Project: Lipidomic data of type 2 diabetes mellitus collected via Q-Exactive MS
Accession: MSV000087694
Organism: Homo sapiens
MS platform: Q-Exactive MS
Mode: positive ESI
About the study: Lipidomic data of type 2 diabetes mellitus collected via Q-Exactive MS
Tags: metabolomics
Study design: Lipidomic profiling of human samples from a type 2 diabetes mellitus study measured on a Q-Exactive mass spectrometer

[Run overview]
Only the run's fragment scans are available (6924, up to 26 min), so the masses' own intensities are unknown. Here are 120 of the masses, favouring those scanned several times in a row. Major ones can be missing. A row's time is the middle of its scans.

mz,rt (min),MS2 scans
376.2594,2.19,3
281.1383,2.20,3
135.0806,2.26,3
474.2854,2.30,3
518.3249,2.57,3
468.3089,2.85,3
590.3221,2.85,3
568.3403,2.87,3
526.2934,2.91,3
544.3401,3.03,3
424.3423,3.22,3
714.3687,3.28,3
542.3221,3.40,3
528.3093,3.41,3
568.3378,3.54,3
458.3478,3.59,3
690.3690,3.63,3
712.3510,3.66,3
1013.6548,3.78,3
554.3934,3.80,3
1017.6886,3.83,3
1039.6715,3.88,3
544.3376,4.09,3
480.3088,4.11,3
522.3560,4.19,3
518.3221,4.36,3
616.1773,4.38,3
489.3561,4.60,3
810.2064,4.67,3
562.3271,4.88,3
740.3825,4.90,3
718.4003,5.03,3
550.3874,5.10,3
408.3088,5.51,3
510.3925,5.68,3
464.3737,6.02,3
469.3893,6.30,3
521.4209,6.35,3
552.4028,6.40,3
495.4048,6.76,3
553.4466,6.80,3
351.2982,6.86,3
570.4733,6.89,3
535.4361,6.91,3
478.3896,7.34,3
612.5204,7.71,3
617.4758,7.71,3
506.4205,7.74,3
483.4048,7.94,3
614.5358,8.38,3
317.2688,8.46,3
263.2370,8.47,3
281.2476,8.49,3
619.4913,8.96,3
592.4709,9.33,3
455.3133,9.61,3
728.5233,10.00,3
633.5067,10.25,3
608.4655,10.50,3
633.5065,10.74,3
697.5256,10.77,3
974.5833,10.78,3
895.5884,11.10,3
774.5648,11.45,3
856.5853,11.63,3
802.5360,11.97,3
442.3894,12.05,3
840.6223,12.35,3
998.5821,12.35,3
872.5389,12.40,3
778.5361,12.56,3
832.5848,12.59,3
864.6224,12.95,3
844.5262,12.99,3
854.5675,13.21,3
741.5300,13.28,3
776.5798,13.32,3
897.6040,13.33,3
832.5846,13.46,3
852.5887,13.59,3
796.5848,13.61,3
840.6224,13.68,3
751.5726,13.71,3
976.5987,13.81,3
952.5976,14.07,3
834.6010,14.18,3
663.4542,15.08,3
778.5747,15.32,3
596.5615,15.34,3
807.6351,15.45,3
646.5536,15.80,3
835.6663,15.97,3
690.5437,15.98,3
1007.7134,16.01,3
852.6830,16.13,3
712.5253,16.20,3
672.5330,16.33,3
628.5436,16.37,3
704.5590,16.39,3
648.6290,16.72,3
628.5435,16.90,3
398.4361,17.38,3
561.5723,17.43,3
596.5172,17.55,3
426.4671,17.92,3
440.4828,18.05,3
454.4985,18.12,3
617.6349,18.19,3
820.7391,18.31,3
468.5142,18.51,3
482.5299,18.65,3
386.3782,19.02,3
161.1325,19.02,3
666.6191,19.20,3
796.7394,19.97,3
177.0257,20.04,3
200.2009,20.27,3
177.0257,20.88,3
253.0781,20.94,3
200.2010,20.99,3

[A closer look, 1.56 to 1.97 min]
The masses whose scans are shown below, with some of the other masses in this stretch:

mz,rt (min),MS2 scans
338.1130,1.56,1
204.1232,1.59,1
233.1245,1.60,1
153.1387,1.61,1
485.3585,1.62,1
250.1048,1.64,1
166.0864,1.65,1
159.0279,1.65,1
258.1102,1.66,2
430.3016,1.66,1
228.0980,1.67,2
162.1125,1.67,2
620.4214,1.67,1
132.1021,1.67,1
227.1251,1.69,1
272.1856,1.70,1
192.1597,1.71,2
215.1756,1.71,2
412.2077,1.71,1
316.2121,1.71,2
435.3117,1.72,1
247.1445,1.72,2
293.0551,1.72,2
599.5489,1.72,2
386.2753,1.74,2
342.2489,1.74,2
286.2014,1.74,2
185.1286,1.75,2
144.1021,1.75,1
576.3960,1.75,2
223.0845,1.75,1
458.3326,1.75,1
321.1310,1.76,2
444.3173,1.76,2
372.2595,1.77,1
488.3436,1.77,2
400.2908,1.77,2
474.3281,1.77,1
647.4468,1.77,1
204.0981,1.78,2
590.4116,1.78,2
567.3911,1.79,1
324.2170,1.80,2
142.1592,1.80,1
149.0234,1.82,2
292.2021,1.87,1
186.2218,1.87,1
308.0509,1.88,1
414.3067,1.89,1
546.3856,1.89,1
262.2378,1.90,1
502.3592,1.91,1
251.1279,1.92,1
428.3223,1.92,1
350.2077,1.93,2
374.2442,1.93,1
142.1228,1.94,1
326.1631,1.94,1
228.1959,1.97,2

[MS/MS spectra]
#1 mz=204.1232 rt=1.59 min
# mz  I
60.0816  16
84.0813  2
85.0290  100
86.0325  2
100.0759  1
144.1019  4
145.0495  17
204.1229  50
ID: The ion is C9H18NO4+. Confidence 1.00.
Annotated peaks:
  204.1229: C9H18NO4+ precursor
  145.0495: C6H9O4+ loss of C3H9N
  85.0290: C4H5O2+
  60.0816: C3H10N+

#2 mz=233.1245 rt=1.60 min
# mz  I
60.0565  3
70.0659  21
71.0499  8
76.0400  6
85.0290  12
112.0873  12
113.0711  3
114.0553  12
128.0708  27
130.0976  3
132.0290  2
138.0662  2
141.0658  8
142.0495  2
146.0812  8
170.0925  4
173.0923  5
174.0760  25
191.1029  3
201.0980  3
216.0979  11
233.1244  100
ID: C8H17N4O4+; most likely C8H16N4O4 as [M+H]+. No structure assigned. Confidence 0.98. Likely class: Carboxylic acids and derivatives.
Annotated peaks:
  233.1244: C8H17N4O4+ precursor
  216.0979: C8H14N3O4+ loss of NH3
  201.0980: C7H13N4O3+ loss of CH4O
  191.1029: C7H15N2O4+ loss of CH2N2
  174.0760: C7H12NO4+ loss of CH5N3
  173.0923: C7H13N2O3+ loss of CH4N2O
  170.0925: C7H12N3O2+ loss of CH5NO2
  146.0812: C6H12NO3+ loss of C2H5N3O
  141.0658: C6H9N2O2+ loss of C2H8N2O2
  138.0662: C6H8N3O+
  132.0290: C4H6NO4+
  130.0976: C5H12N3O+
  128.0708: C6H10NO2+
  114.0553: C5H8NO2+
  113.0711: C5H9N2O+
  112.0873: C5H10N3+
  85.0290: C4H5O2+
  76.0400: C2H6NO2+
  71.0499: C4H7O+
  70.0659: C4H8N+
Candidates for C8H16N4O4 [M+H]+, with the chance of each:
  0.23 COC(=O)NC(CCCN=C(N)N)C(=O)O
  0.03 NC(N)=NCCCC(NC(=O)CO)C(=O)O
  0.74 none of these

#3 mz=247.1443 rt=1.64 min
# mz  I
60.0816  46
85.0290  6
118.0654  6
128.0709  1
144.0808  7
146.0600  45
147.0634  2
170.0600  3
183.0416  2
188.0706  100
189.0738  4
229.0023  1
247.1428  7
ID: Hypaphorine, C[N+](C)(C)C(Cc1c[nH]c2ccccc12)C(=O)O; C14H19N2O2, [M]+. No standard was run. Confidence 0.91.
Annotated peaks:
  247.1428: C14H19N2O2+ precursor
  188.0706: C11H10NO2+ (piece *C(Cc1c[nH]c2ccccc12)C(=O)O)
  146.0600: C9H8NO+
  144.0808: C10H10N+
  118.0654: C8H8N+ (piece *c1c[nH]c2ccccc12)
  85.0290: C4H5O2+
  60.0816: C3H10N+ protonated trimethylamine
Candidates for C14H19N2O2 [M]+, with the chance of each:
  0.91 Hypaphorine, C[N+](C)(C)C(Cc1c[nH]c2ccccc12)C(=O)O
  0.09 none of these

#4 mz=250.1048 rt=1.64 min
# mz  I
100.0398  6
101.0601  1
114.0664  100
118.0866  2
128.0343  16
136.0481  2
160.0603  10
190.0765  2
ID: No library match. No formula scored well. Small ions: 128.0343 C5H6NO3+, 114.0664 C4H8N3O+, 100.0398 C4H6NO2+.

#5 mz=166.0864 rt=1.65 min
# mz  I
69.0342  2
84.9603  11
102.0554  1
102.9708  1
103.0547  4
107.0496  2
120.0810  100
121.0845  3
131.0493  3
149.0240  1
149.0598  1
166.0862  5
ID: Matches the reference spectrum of Phenylalanine. Formula C9H11NO2, ion [M+H]+, structure NC(Cc1ccccc1)C(=O)O. No standard was run, so an isomer is possible.
Annotated peaks:
  166.0862: C9H12NO2+ precursor
  149.0598: C9H9O2+ loss of NH3
  131.0493: C9H7O+ loss of H2O + NH3
  120.0810: C8H10N+ loss of CH2O2
  107.0496: C7H7O+ loss of C2H5NO
  103.0547: C8H7+ loss of CH5NO2

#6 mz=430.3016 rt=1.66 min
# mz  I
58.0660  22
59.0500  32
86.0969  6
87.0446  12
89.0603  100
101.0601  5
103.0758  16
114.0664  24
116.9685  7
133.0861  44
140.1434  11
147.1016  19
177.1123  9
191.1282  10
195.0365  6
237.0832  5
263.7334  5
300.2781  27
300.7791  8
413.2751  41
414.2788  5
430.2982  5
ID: The ion is C19H44NO9+. Confidence 0.99.
Annotated peaks:
  430.2982: C19H44NO9+ precursor
  413.2751: C19H41O9+ loss of NH3
  191.1282: C9H19O4+
  177.1123: C8H17O4+
  147.1016: C7H15O3+
  133.0861: C6H13O3+
  103.0758: C5H11O2+
  101.0601: C5H9O2+
  89.0603: C4H9O2+
  87.0446: C4H7O2+
  59.0500: C3H7O+

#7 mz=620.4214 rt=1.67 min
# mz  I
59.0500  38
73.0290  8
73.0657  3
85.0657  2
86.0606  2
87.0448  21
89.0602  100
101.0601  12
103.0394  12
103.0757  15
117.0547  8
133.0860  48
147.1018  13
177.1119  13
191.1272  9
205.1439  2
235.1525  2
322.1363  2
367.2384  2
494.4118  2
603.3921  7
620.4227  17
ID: C28H62NO13+; most likely C28H58O13 as [M+NH4]+. No structure assigned. Confidence 0.97.
Annotated peaks:
  620.4227: C28H62NO13+ precursor
  177.1119: C8H17O4+
  147.1018: C7H15O3+
  133.0860: C6H13O3+
  117.0547: C5H9O3+
  103.0757: C5H11O2+
  103.0394: C4H7O3+
  101.0601: C5H9O2+
  89.0602: C4H9O2+
  87.0448: C4H7O2+
  73.0290: C3H5O2+
  59.0500: C3H7O+

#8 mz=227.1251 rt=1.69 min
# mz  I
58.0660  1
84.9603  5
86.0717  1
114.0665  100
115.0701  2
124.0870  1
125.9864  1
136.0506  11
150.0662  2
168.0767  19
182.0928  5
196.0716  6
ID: The ion is C8H15N6O2+. Confidence 0.98.
Annotated peaks:
  168.0767: C7H10N3O2+ loss of CH5N3
  136.0506: C6H6N3O+ loss of C2H9N3O
  114.0665: C4H8N3O+

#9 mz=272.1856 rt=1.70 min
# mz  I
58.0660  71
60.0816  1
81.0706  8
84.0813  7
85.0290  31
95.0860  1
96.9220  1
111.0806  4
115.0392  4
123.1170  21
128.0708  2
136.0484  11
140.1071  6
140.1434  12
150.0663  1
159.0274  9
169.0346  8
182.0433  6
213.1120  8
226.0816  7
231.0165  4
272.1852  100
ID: acylcarnitine; CAR 7:1; C14H25NO4; [M+H]+.
Annotated peaks:
  272.1852: C14H26NO4+ precursor
  213.1120: C11H17O4+ loss of C3H9N
  140.1434: C9H18N+
  140.1071: C8H14NO+
  123.1170: C9H15+
  115.0392: C5H7O3+
  111.0806: C7H11O+
  85.0290: C4H5O2+
  84.0813: C5H10N+
  81.0706: C6H9+
  58.0660: C3H8N+

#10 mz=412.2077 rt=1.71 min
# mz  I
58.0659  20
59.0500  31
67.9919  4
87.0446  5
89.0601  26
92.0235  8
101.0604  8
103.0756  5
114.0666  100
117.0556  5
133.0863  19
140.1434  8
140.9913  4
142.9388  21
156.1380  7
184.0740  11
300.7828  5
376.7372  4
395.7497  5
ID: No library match. No formula scored well. Small ions: 133.0863 C6H13O3+, 114.0666 C4H8N3O+, 101.0604 C5H9O2+, 89.0601 C4H9O2+. Possible markers: 133.0863 (polyethylene glycol unit), 89.0601 (polyethylene glycol unit).

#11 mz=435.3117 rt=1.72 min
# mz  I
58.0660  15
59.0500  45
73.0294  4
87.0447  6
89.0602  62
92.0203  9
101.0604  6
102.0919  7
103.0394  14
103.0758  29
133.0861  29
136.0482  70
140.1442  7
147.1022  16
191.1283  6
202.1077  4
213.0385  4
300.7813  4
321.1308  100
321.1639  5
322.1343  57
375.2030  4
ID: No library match. No formula scored well. Small ions: 147.1022 C7H15O3+, 140.1442 C9H18N+, 133.0861 C6H13O3+, 103.0758 C5H11O2+, 103.0394 C4H7O3+, 102.0919 C5H12NO+, 101.0604 C5H9O2+, 89.0602 C4H9O2+, 87.0447 C4H7O2+. Possible markers: 133.0861 (polyethylene glycol unit), 89.0602 (polyethylene glycol unit).

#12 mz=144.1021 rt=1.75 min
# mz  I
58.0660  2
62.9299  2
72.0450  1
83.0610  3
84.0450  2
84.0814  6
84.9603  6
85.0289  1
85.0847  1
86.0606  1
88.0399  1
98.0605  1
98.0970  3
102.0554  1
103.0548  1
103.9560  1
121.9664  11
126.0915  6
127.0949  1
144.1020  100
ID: The ion is C7H14NO2+.

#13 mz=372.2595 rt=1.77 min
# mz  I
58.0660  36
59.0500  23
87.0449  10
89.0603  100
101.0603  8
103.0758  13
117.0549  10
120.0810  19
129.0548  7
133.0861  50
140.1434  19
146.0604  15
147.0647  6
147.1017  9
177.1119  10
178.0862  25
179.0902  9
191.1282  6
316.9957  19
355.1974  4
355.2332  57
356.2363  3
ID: The ion is C16H38NO8+. A better scan would help confirm this. Confidence 0.92.
Annotated peaks:
  355.2332: C16H35O8+ loss of NH3
  191.1282: C9H19O4+
  178.0862: C10H12NO2+
  177.1119: C8H17O4+
  147.1017: C7H15O3+
  133.0861: C6H13O3+
  129.0548: C6H9O3+
  117.0549: C5H9O3+
  103.0758: C5H11O2+
  101.0603: C5H9O2+
  89.0603: C4H9O2+
  87.0449: C4H7O2+
  59.0500: C3H7O+

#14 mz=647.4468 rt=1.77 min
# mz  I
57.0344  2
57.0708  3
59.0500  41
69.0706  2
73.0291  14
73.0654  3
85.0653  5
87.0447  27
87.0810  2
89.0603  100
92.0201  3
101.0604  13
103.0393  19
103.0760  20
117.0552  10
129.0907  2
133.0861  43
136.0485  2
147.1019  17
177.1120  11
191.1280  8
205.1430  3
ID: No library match. No formula scored well. Small ions: 147.1019 C7H15O3+, 133.0861 C6H13O3+, 117.0552 C5H9O3+, 103.0760 C5H11O2+, 103.0393 C4H7O3+, 101.0604 C5H9O2+, 89.0603 C4H9O2+, 87.0447 C4H7O2+, 85.0653 C5H9O+, 73.0291 C3H5O2+. Possible markers: 133.0861 (polyethylene glycol unit), 89.0603 (polyethylene glycol unit).

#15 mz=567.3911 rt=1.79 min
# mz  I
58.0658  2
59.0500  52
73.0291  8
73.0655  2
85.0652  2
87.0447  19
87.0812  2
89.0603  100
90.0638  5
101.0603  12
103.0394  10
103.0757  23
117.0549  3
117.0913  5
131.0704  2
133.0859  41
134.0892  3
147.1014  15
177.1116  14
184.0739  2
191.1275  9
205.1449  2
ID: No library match. No formula scored well. Small ions: 103.0757 C5H11O2+, 103.0394 C4H7O3+, 101.0603 C5H9O2+, 89.0603 C4H9O2+, 87.0447 C4H7O2+, 73.0291 C3H5O2+. Possible markers: 89.0603 (polyethylene glycol unit).

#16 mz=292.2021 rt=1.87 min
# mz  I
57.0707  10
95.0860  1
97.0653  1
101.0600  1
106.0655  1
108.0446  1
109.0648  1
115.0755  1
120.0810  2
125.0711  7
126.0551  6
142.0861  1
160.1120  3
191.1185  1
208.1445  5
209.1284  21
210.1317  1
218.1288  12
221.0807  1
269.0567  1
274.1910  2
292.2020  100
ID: C16H26N3O2+; most likely C16H25N3O2 as [M+H]+. No structure assigned. Confidence 0.97.
Annotated peaks:
  292.2020: C16H26N3O2+ precursor
  218.1288: C12H16N3O+ loss of C4H10O
  209.1284: C11H17N2O2+ loss of C5H9N
  208.1445: C11H18N3O+ loss of C5H8O
  191.1185: C11H15N2O+
  160.1120: C11H14N+
  126.0551: C6H8NO2+
  125.0711: C6H9N2O+
  120.0810: C8H10N+
  115.0755: C6H11O2+
  106.0655: C7H8N+
  101.0600: C5H9O2+
  97.0653: C6H9O+
  95.0860: C7H11+
  57.0707: C4H9+

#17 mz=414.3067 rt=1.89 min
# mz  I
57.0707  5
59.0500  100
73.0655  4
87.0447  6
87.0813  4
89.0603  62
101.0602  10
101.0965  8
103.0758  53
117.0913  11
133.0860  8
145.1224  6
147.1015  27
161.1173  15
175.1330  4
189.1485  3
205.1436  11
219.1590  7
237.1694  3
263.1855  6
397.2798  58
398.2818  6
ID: C19H44NO8+; most likely C19H40O8 as [M+NH4]+. No structure assigned. Confidence 0.94.
Annotated peaks:
  219.1590: C11H23O4+
  205.1436: C10H21O4+
  175.1330: C9H19O3+
  161.1173: C8H17O3+
  147.1015: C7H15O3+
  145.1224: C8H17O2+
  133.0860: C6H13O3+
  117.0913: C6H13O2+
  103.0758: C5H11O2+
  101.0965: C6H13O+
  101.0602: C5H9O2+
  89.0603: C4H9O2+
  87.0447: C4H7O2+
  59.0500: C3H7O+
  57.0707: C4H9+
Candidates for C19H40O8 [M+NH4]+, with the chance of each:
  0.08 CC(CO)OCC(C)OCC(C)OCC(C)OCC(C)OCCOCCO (in silico)
  0.03 CC(O)COC(C)COC(C)COC(C)COC(C)COCCOCCO (in silico)
  0.89 none of these

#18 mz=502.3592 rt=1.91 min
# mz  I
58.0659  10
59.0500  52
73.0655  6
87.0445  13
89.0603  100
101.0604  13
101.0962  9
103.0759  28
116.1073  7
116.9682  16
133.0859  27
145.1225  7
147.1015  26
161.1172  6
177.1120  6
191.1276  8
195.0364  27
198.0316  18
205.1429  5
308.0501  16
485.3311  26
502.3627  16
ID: C23H52NO10+; most likely C23H48O10 as [M+NH4]+. No structure assigned. Confidence 0.93.
Annotated peaks:
  502.3627: C23H52NO10+ precursor
  191.1276: C9H19O4+
  177.1120: C8H17O4+
  161.1172: C8H17O3+
  147.1015: C7H15O3+
  145.1225: C8H17O2+
  133.0859: C6H13O3+
  103.0759: C5H11O2+
  101.0962: C6H13O+
  101.0604: C5H9O2+
  89.0603: C4H9O2+
  87.0445: C4H7O2+
  73.0655: C4H9O+
  59.0500: C3H7O+
Candidates for C23H48O10 [M+NH4]+, with the chance of each:
  0.20 CCCCOCCOCCOCCOCCOCCOCCOCCOCCOCCOC
  0.80 none of these

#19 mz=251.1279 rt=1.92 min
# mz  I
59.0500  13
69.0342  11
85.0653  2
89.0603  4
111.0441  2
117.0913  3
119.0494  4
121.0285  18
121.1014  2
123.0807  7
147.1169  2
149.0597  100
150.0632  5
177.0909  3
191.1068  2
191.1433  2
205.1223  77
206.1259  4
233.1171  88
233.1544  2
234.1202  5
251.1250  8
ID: C14H19O4+; most likely C14H18O4 as [M+H]+. No structure assigned. Confidence 0.98.
Annotated peaks:
  205.1223: C13H17O2+ loss of CH2O2
  149.0597: C9H9O2+
  123.0807: C8H11O+
  121.0285: C7H5O2+
  69.0342: C4H5O+
  59.0500: C3H7O+
Candidates for C14H18O4 [M+H]+, with the chance of each:
  0.22 5-(4-ethoxyphenyl)-3-methyl-5-oxopentanoic acid, CCOc1ccc(C(=O)CC(C)CC(=O)O)cc1
  0.17 6-(4-ethoxyphenyl)-6-oxohexanoic acid, CCOc1ccc(C(=O)CCCCC(=O)O)cc1
  0.61 none of these

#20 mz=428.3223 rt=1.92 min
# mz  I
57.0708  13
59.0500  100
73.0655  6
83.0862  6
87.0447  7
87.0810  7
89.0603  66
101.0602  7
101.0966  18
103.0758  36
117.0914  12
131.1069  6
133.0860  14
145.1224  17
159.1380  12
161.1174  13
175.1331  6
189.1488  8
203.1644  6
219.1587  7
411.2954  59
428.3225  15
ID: C20H46NO8+; most likely C20H42O8 as [M+NH4]+. No structure assigned. Confidence 0.92.
Annotated peaks:
  428.3225: C20H46NO8+ precursor
  203.1644: C11H23O3+
  189.1488: C10H21O3+
  175.1331: C9H19O3+
  161.1174: C8H17O3+
  159.1380: C9H19O2+
  145.1224: C8H17O2+
  133.0860: C6H13O3+
  131.1069: C7H15O2+
  117.0914: C6H13O2+
  103.0758: C5H11O2+
  101.0966: C6H13O+
  101.0602: C5H9O2+
  89.0603: C4H9O2+
  87.0810: C5H11O+
  87.0447: C4H7O2+
  83.0862: C6H11+
  73.0655: C4H9O+
  59.0500: C3H7O+
  57.0708: C4H9+

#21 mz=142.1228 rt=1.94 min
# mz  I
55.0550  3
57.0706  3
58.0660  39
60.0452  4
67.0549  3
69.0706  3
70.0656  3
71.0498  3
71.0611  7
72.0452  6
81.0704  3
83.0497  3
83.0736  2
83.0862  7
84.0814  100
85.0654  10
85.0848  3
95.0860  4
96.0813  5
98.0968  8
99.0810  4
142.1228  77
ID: The ion is C8H16NO+. Confidence 0.99.
Annotated peaks:
  142.1228: C8H16NO+ precursor
  99.0810: C6H11O+ loss of C2H5N
  98.0968: C6H12N+ loss of C2H4O
  96.0813: C6H10N+ loss of C2H6O
  85.0654: C5H9O+ loss of C3H7N
  84.0814: C5H10N+ loss of C3H6O
  83.0862: C6H11+ loss of C2H5NO
  72.0452: C3H6NO+ loss of C5H10
  58.0660: C3H8N+ loss of C5H8O

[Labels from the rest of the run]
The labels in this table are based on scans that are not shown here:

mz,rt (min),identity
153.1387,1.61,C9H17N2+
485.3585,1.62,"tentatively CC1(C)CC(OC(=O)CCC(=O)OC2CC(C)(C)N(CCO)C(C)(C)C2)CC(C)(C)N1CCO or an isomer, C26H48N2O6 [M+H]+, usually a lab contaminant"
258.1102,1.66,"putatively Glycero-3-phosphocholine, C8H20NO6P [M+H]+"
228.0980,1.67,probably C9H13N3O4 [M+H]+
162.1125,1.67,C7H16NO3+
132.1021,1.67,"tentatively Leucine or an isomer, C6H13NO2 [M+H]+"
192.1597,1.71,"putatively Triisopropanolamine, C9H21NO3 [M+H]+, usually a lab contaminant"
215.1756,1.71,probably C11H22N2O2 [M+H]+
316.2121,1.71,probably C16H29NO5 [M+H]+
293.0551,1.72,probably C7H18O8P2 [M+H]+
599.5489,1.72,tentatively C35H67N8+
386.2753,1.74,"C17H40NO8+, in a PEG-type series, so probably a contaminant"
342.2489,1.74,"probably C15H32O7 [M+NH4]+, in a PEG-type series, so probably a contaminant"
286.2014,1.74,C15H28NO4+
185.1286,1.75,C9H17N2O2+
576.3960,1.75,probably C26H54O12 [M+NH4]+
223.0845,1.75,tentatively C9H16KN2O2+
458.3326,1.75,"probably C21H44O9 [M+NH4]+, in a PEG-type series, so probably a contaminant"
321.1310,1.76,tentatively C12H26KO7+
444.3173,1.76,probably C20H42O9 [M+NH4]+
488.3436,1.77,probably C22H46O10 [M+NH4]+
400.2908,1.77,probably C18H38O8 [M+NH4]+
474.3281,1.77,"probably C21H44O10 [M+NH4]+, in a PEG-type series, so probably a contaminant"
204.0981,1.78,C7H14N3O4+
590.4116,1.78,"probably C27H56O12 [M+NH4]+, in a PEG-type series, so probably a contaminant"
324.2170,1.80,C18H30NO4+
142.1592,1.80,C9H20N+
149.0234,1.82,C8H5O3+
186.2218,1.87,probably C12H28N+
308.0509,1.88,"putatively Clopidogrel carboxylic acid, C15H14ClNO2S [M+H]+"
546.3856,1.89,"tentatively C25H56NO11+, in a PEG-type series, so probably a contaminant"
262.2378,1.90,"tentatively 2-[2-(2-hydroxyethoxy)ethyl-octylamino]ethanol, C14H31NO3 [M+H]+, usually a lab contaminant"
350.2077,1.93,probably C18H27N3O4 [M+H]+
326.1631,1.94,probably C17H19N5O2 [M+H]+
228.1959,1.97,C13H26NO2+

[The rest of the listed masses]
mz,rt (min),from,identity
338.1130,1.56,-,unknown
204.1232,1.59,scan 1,C9H18NO4+
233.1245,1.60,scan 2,probably C8H16N4O4 [M+H]+
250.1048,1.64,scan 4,unknown
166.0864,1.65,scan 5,"putatively Phenylalanine, C9H11NO2 [M+H]+"
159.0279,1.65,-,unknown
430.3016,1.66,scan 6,"C19H44NO9+, in a PEG-type series, so probably a contaminant"
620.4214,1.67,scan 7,probably C28H58O13 [M+NH4]+
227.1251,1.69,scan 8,C8H15N6O2+
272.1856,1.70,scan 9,"CAR 7:1, C14H25NO4 [M+H]+"
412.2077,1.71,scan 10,unknown
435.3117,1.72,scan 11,unknown
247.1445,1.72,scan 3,"Hypaphorine, C14H19N2O2 [M]+"
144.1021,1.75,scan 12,probably C7H14NO2+
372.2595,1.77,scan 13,probably C16H38NO8+
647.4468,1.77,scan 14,unknown
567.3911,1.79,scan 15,unknown
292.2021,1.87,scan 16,probably C16H25N3O2 [M+H]+
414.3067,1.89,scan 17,"probably C19H40O8 [M+NH4]+, in a PEG-type series, so probably a contaminant"
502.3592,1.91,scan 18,"probably C23H48O10 [M+NH4]+, in a PEG-type series, so probably a contaminant"
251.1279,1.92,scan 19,probably C14H18O4 [M+H]+
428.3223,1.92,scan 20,probably C20H42O8 [M+NH4]+
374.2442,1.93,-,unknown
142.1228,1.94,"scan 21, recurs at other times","C8H16NO+ (perhaps background, or a peak's tail)"